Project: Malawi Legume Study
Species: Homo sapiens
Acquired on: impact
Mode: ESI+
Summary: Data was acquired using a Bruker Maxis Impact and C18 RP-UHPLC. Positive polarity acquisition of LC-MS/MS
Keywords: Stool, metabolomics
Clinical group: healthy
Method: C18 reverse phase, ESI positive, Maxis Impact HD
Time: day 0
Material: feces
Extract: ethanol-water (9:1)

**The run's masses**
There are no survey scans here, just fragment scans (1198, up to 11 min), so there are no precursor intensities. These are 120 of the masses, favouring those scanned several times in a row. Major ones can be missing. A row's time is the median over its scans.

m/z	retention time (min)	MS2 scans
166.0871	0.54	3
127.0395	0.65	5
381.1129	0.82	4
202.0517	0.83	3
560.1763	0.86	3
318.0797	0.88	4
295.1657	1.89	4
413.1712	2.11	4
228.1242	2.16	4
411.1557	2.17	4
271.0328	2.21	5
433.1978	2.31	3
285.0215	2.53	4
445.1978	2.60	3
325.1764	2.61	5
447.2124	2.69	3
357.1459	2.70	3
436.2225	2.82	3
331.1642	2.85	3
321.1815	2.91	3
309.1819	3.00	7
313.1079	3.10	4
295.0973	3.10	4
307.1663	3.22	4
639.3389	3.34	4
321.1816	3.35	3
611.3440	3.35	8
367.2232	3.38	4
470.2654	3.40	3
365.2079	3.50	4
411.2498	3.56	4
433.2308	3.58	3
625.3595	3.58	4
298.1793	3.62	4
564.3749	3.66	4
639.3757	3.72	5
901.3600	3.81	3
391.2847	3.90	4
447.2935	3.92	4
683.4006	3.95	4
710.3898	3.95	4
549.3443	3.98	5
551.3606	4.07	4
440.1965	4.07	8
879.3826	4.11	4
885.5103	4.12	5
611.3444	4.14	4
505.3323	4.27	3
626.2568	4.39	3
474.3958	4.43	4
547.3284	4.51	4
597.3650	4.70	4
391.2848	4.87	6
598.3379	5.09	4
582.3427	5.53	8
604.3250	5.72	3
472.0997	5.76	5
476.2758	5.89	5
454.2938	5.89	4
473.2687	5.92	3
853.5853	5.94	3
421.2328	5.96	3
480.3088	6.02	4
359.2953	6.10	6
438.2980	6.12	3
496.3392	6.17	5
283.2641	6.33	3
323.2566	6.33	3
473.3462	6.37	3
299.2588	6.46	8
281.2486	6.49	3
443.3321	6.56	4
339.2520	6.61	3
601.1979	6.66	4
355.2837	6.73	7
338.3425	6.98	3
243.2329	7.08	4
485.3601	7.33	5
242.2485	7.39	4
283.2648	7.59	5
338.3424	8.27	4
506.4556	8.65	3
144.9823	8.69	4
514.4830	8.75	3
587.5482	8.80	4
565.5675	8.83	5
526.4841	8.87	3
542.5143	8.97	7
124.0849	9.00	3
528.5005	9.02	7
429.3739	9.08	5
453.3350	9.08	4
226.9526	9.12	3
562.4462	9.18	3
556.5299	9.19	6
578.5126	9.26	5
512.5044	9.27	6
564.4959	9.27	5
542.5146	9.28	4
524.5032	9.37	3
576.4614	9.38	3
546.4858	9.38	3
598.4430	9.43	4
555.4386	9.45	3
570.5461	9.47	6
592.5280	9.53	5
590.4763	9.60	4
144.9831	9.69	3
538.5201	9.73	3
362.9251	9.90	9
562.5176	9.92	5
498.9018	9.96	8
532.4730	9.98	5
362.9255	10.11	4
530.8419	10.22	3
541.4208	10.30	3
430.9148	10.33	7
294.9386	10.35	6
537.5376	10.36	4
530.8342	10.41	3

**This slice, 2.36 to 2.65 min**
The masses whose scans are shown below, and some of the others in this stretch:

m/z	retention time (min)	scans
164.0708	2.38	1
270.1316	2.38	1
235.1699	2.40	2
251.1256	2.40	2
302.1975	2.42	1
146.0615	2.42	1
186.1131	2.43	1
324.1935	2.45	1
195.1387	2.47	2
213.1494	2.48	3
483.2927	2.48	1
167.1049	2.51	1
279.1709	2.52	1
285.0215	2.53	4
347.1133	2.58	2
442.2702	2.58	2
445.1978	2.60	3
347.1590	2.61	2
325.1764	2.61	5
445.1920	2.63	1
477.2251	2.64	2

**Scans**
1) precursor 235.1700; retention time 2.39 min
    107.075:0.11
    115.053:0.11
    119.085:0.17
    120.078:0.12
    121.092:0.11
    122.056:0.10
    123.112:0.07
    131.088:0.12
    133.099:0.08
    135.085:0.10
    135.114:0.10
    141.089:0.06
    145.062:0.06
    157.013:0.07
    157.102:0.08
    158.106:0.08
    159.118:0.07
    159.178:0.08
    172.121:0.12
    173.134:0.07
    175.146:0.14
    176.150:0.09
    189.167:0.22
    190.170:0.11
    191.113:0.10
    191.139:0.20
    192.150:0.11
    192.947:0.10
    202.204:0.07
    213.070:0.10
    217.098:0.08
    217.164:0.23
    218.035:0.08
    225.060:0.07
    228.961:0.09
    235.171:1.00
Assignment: Ion formula C15H23O2+; adduct and structure open.

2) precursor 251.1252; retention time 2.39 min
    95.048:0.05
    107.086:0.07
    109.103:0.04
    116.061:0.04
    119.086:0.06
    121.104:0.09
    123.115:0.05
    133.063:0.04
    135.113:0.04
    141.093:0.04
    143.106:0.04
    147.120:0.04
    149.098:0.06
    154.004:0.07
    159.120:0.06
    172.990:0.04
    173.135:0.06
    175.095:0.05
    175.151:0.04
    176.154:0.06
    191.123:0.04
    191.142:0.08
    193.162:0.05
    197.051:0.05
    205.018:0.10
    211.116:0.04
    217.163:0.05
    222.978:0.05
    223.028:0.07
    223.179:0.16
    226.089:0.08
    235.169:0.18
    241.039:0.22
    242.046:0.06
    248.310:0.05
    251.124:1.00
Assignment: Best ion formula, uncertain: C12H20NaO4+.

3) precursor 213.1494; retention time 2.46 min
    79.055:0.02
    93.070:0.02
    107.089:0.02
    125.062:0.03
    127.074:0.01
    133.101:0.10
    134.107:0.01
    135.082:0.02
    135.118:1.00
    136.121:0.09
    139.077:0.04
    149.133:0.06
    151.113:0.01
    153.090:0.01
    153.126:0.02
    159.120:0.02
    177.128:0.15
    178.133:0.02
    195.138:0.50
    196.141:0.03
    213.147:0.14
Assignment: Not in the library, but it fragments like gamma-Decalactone (CCCCCCC1CCC(=O)O1) offset by +42.0106 = +C2H2O. Formula C12H20O3, [M+H]+. The formula is firmer than the structure.
Peaks: 213.147 = C12H21O3+ precursor; 195.138 = C12H19O2+ (loss of H2O); 177.128 = C12H17O+ (loss of 2 H2O); 153.126 = C10H17O+ (loss of C2H4O2); 135.118 = C10H15+ (loss of C2H6O3); 93.070 = C7H9+ (loss of C5H12O3)

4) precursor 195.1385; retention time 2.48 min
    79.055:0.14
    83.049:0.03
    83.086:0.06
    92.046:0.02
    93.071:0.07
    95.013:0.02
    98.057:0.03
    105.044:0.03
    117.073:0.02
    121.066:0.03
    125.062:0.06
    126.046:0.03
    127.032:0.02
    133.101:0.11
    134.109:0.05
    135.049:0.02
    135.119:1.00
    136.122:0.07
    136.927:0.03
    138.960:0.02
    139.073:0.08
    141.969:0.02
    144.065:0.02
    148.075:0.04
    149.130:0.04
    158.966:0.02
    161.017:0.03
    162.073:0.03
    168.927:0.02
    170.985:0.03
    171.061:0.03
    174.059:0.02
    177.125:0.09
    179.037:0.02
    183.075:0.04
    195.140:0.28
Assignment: Appears at about the same time as scan 3, and the two masses fit one molecule, C12H20O3, as [M+H]+ there and [M+H-H2O]+ here. That would make the ion C12H19O2+.

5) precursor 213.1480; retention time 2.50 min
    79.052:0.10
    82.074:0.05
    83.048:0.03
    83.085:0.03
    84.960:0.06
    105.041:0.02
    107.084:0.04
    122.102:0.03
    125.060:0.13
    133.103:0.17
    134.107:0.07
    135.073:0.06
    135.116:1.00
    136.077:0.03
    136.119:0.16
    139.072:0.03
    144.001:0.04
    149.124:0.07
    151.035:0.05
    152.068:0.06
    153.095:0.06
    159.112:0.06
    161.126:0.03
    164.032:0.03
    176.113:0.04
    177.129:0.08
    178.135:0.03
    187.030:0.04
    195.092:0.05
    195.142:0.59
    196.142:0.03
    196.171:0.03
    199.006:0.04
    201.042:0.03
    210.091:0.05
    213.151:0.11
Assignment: Ion C12H21O3+, likely [M+H]+ of C12H20O3; structure open. This scan alone may not settle the call. (p = 0.90).
Peaks: 213.151 = C12H21O3+ precursor; 135.116 = C10H15+ (loss of C2H6O3); 133.103 = C10H13+; 125.060 = C7H9O2+ (loss of C5H12O); 107.084 = C8H11+ (loss of C4H10O3)
Possible structures for C12H20O3 [M+H]+ (probability): cucurbic acid, CCC=CCC1C(O)CCC1CC(=O)O, p=0.44; CCC=CCC1CCC(O)C1CC(=O)O, p=0.04; CCCCCC12OC(=O)CC1CCC2O, p=0.03; not listed, p=0.49

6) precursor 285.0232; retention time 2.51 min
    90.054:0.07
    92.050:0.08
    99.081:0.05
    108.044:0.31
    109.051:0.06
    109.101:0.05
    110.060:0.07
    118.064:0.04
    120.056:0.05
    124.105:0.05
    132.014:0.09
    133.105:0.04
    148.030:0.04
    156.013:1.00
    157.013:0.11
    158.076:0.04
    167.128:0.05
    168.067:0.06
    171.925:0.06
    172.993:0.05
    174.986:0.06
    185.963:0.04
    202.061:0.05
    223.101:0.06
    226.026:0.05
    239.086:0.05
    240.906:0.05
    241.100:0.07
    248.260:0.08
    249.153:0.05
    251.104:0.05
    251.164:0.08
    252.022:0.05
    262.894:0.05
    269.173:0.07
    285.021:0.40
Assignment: Tentatively Sulfaclozine, Nc1ccc(S(=O)(=O)Nc2cncc(Cl)n2)cc1 (C10H9ClN4O2S, [M+H]+). (p = 0.58). Class: Benzene and substituted derivatives.
Peaks: 285.021 = C10H10ClN4O2S+ precursor; 202.061 = C10H8N3O2+ (loss of H2ClNS); 172.993 = C6H6ClN2S+ (loss of C4H4N2O2); 156.013 = C6H6NO2S+ (loss of C4H4ClN3); 120.056 = C6H6N3+ (loss of C4H4ClNO2S); 118.064 = C8H8N+ (loss of C2H2ClN3O2S); 110.060 = C6H8NO+ (loss of C4H2ClN3OS); 109.051 = C4H5N4+ (loss of C6H5ClO2S); 108.044 = C6H6NO+ (loss of C4H4ClN3OS); 92.050 = C6H6N+ (loss of C4H4ClN3O2S)
Possible structures for C10H9ClN4O2S [M+H]+ (probability): Sulfaclozine, Nc1ccc(S(=O)(=O)Nc2cncc(Cl)n2)cc1, p=0.58; Sulfachloropyridazine, Nc1ccc(S(=O)(=O)Nc2ccc(Cl)nn2)cc1, p=0.17; not listed, p=0.25

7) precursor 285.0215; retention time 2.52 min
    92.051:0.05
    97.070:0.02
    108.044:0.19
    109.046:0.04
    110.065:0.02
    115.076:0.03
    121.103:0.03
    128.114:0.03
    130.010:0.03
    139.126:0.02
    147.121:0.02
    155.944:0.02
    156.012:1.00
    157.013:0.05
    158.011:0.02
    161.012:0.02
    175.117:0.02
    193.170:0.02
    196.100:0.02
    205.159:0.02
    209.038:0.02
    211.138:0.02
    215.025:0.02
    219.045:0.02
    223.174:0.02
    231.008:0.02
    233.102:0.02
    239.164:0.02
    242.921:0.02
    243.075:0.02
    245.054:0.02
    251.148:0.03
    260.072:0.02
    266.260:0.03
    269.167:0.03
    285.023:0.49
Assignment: Tentatively Sulfachloropyridazine, Nc1ccc(S(=O)(=O)Nc2ccc(Cl)nn2)cc1 (C10H9ClN4O2S, [M+H]+). (p = 0.54). Class: Benzene and substituted derivatives. This scan alone may not settle the call.
Peaks: 285.023 = C10H10ClN4O2S+ precursor; 156.012 = C6H6NO2S+ (loss of C4H4ClN3); 108.044 = C6H6NO+ (loss of C4H4ClN3OS); 92.051 = C6H6N+ (loss of C4H4ClN3O2S)
Possible structures for C10H9ClN4O2S [M+H]+ (probability): Sulfachloropyridazine, Nc1ccc(S(=O)(=O)Nc2ccc(Cl)nn2)cc1, p=0.54; Sulfaclozine, Nc1ccc(S(=O)(=O)Nc2cncc(Cl)n2)cc1, p=0.33; sulfachlorpyrazine, Nc1ccc(S(=O)(=O)Nc2cnc(Cl)cn2)cc1, p=0.03; not listed, p=0.10

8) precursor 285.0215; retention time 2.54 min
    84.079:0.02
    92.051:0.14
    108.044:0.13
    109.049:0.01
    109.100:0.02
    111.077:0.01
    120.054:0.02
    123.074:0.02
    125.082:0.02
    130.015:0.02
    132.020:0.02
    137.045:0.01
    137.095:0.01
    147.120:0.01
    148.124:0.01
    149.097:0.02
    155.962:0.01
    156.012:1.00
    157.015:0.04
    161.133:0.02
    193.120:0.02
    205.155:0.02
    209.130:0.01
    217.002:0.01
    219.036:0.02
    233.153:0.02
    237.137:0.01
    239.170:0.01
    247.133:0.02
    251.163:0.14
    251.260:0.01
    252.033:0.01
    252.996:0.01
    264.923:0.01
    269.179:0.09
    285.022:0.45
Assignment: Tentatively Sulfachloropyridazine, Nc1ccc(S(=O)(=O)Nc2ccc(Cl)nn2)cc1 (C10H9ClN4O2S, [M+H]+). (p = 0.54). Class: Benzene and substituted derivatives. This scan alone may not settle the call.
Peaks: 285.022 = C10H10ClN4O2S+ precursor; 156.012 = C6H6NO2S+ (loss of C4H4ClN3); 108.044 = C6H6NO+ (loss of C4H4ClN3OS)
Possible structures for C10H9ClN4O2S [M+H]+ (probability): Sulfachloropyridazine, Nc1ccc(S(=O)(=O)Nc2ccc(Cl)nn2)cc1, p=0.54; Sulfaclozine, Nc1ccc(S(=O)(=O)Nc2cncc(Cl)n2)cc1, p=0.32; sulfachlorpyrazine, Nc1ccc(S(=O)(=O)Nc2cnc(Cl)cn2)cc1, p=0.03; not listed, p=0.11

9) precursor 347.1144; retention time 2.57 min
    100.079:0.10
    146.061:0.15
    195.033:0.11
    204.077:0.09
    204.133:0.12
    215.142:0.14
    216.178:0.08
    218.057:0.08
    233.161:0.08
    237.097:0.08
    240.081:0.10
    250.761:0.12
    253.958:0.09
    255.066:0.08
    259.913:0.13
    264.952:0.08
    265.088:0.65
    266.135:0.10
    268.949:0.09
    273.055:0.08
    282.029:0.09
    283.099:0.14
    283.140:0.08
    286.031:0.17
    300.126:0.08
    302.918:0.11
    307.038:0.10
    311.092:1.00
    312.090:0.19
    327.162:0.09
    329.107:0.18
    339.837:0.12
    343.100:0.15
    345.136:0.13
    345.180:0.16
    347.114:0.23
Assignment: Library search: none. No confident formula. Precursor loses 2 H2O to 311.092, CH2O2 + H2O to 283.099.

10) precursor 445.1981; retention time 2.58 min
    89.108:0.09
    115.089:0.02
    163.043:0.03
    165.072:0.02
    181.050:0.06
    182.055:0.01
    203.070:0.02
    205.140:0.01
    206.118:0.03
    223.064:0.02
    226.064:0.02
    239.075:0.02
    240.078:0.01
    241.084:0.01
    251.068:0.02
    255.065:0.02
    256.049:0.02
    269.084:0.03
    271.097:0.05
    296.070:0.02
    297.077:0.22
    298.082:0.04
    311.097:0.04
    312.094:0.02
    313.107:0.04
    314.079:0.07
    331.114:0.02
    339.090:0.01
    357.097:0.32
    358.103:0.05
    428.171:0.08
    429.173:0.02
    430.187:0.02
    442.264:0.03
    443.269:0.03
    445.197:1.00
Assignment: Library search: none. Formula candidates: C18H34N2NaO7S+ 0.12. Precursor loses NH3 to 428.171. Small ions: 89.108 C4H13N2+.

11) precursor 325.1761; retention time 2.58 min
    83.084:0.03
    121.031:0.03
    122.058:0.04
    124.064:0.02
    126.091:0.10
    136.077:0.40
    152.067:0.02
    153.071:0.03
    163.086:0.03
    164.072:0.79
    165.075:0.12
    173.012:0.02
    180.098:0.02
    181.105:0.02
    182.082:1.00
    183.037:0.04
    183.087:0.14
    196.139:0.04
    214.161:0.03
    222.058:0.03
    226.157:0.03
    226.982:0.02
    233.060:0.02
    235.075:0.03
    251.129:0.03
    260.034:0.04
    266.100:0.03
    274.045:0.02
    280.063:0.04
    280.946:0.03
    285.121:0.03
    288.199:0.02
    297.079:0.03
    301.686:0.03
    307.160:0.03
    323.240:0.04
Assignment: Best ion formula, uncertain: C16H25N2O5+. This spectrum alone may not be enough to confirm it. (p = 0.68).
Peaks: 182.082 = C9H12NO3+ (loss of C7H13NO2); 164.072 = C9H10NO2+ (loss of C7H15NO3); 136.077 = C8H10NO+ (loss of C8H15NO4); 126.091 = C7H12NO+ (loss of C9H13NO4)

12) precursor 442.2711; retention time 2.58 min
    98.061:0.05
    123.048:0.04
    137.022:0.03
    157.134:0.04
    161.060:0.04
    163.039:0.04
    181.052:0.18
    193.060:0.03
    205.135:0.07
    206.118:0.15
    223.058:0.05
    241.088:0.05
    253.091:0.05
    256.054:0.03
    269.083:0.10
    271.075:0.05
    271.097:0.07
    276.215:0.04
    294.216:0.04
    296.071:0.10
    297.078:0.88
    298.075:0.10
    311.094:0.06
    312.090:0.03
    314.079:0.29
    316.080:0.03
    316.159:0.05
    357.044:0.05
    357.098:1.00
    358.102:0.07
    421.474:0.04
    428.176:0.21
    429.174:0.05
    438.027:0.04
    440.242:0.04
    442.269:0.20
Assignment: Best ion formula, uncertain: C25H36N3O4+. This scan alone may not settle the call. Some main peaks are unassigned, so the spectrum may be mixed.

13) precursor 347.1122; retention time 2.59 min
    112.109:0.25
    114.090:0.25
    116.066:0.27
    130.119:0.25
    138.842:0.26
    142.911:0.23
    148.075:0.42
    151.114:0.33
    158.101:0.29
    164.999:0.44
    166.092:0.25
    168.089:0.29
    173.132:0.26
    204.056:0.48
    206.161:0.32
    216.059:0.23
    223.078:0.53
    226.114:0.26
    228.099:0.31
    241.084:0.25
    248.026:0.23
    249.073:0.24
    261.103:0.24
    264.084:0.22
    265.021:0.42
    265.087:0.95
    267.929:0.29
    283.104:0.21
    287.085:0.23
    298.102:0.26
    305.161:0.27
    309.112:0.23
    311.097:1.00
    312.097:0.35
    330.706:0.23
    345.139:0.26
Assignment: Best ion formula, uncertain: C18H19O7+.

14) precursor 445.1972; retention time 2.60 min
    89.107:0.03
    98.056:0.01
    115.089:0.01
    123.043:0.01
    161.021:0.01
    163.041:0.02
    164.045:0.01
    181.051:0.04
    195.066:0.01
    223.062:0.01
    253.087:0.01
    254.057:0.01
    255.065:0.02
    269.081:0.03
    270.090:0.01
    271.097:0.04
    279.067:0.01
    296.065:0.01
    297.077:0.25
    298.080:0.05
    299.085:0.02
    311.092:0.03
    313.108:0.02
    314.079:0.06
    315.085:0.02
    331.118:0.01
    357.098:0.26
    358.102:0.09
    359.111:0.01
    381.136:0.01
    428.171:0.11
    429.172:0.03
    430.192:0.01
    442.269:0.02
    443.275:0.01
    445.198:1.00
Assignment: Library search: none. Formula candidates: C23H29N2O7+ 0.75. Under C23H29N2O7+: fragment formulas: 428.171 C23H26NO7+, 381.136 C22H21O6+, 357.098 C19H17O7+, 331.118 C18H19O6+, 313.108 C18H17O5+, 311.092 C18H15O5+, 297.077 C17H13O5+, 271.097 C16H15O4+, 269.081 C16H13O4+, 255.065 C15H11O4+, 253.087 C16H13O3+, 195.066 C10H11O4+, 123.043 C7H7O2+, 89.107 C4H13N2+. Precursor loses NH3 to 428.171.

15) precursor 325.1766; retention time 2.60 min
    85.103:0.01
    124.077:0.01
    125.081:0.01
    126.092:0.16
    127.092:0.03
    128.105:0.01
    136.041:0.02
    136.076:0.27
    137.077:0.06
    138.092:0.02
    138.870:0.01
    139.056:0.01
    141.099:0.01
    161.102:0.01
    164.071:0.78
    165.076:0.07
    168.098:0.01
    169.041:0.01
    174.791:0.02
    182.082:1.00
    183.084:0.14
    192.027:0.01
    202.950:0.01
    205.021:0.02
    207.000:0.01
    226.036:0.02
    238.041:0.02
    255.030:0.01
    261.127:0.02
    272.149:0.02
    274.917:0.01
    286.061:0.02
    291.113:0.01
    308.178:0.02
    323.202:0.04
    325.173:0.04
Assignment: Best ion formula, uncertain: C16H25N2O5+. Another ion of the same compound would help confirm this. (p = 0.60).
Peaks: 325.173 = C16H25N2O5+ precursor; 182.082 = C9H12NO3+ (loss of C7H13NO2); 164.071 = C9H10NO2+ (loss of C7H15NO3); 136.076 = C8H10NO+ (loss of C8H15NO4); 126.092 = C7H12NO+ (loss of C9H13NO4)

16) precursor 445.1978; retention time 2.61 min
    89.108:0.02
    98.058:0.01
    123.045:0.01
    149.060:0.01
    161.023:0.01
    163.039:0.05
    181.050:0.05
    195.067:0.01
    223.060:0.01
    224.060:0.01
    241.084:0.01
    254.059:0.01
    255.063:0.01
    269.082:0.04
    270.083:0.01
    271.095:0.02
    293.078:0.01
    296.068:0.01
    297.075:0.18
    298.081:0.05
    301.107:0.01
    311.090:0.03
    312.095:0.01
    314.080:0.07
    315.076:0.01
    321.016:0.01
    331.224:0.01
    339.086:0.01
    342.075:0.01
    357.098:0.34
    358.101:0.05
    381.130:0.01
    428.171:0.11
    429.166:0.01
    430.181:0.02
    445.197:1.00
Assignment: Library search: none. Formula candidates: C23H29N2O7+ 0.79. Under C23H29N2O7+: peaks explained: 428.171 C23H26NO7+, 357.098 C19H17O7+, 314.080 C20H12NO3+, 311.090 C18H15O5+, 297.075 C17H13O5+, 271.095 C16H15O4+, 269.082 C16H13O4+, 255.063 C10H11N2O6+, 181.050 C9H9O4+, 163.039 C9H7O3+, 89.108 C4H13N2+. Precursor loses NH3 to 428.171.

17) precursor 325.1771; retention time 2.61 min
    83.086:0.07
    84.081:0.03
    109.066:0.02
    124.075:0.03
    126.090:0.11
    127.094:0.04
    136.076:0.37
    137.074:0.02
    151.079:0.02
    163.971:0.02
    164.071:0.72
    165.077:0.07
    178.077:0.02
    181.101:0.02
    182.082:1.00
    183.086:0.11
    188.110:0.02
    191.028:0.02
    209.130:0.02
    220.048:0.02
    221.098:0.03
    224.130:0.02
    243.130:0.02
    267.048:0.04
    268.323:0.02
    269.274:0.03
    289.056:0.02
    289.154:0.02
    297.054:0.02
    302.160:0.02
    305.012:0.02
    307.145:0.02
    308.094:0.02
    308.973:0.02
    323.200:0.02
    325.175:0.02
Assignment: Best ion formula, uncertain: C16H25N2O5+. Another ion of the same compound would help confirm this. (p = 0.62).
Peaks: 325.175 = C16H25N2O5+ precursor; 182.082 = C9H12NO3+ (loss of C7H13NO2); 164.071 = C9H10NO2+ (loss of C7H15NO3); 136.076 = C8H10NO+ (loss of C8H15NO4); 126.090 = C7H12NO+ (loss of C9H13NO4); 83.086 = C6H11+

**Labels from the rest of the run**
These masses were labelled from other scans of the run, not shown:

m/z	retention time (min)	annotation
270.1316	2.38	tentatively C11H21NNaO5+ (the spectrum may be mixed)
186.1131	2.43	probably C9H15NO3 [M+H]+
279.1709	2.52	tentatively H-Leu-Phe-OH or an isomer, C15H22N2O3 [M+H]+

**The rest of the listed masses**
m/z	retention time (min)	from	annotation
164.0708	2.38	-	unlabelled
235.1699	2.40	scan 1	probably C15H23O2+
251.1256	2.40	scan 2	tentatively C12H20NaO4+
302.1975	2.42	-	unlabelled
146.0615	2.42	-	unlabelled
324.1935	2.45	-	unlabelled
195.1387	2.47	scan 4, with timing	probably [M+H-H2O]+ of the molecule that gives 213.1494 (C12H20O3)
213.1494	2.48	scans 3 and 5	probably C12H20O3 [M+H]+
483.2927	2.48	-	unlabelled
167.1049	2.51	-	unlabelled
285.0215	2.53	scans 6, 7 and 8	tentatively Sulfaclozine, C10H9ClN4O2S [M+H]+, often an added standard
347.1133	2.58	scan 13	tentatively C18H19O7+
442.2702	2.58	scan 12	tentatively C25H36N3O4+ (the spectrum may be mixed)
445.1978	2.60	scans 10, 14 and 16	unlabelled
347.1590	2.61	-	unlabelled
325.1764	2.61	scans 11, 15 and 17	tentatively C16H25N2O5+
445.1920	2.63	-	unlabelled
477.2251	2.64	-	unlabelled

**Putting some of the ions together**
- At 2.48 min, 2 masses probably come from one molecule, C12H20O3: 213.1494 [M+H]+ and 195.1387 [M+H-H2O]+.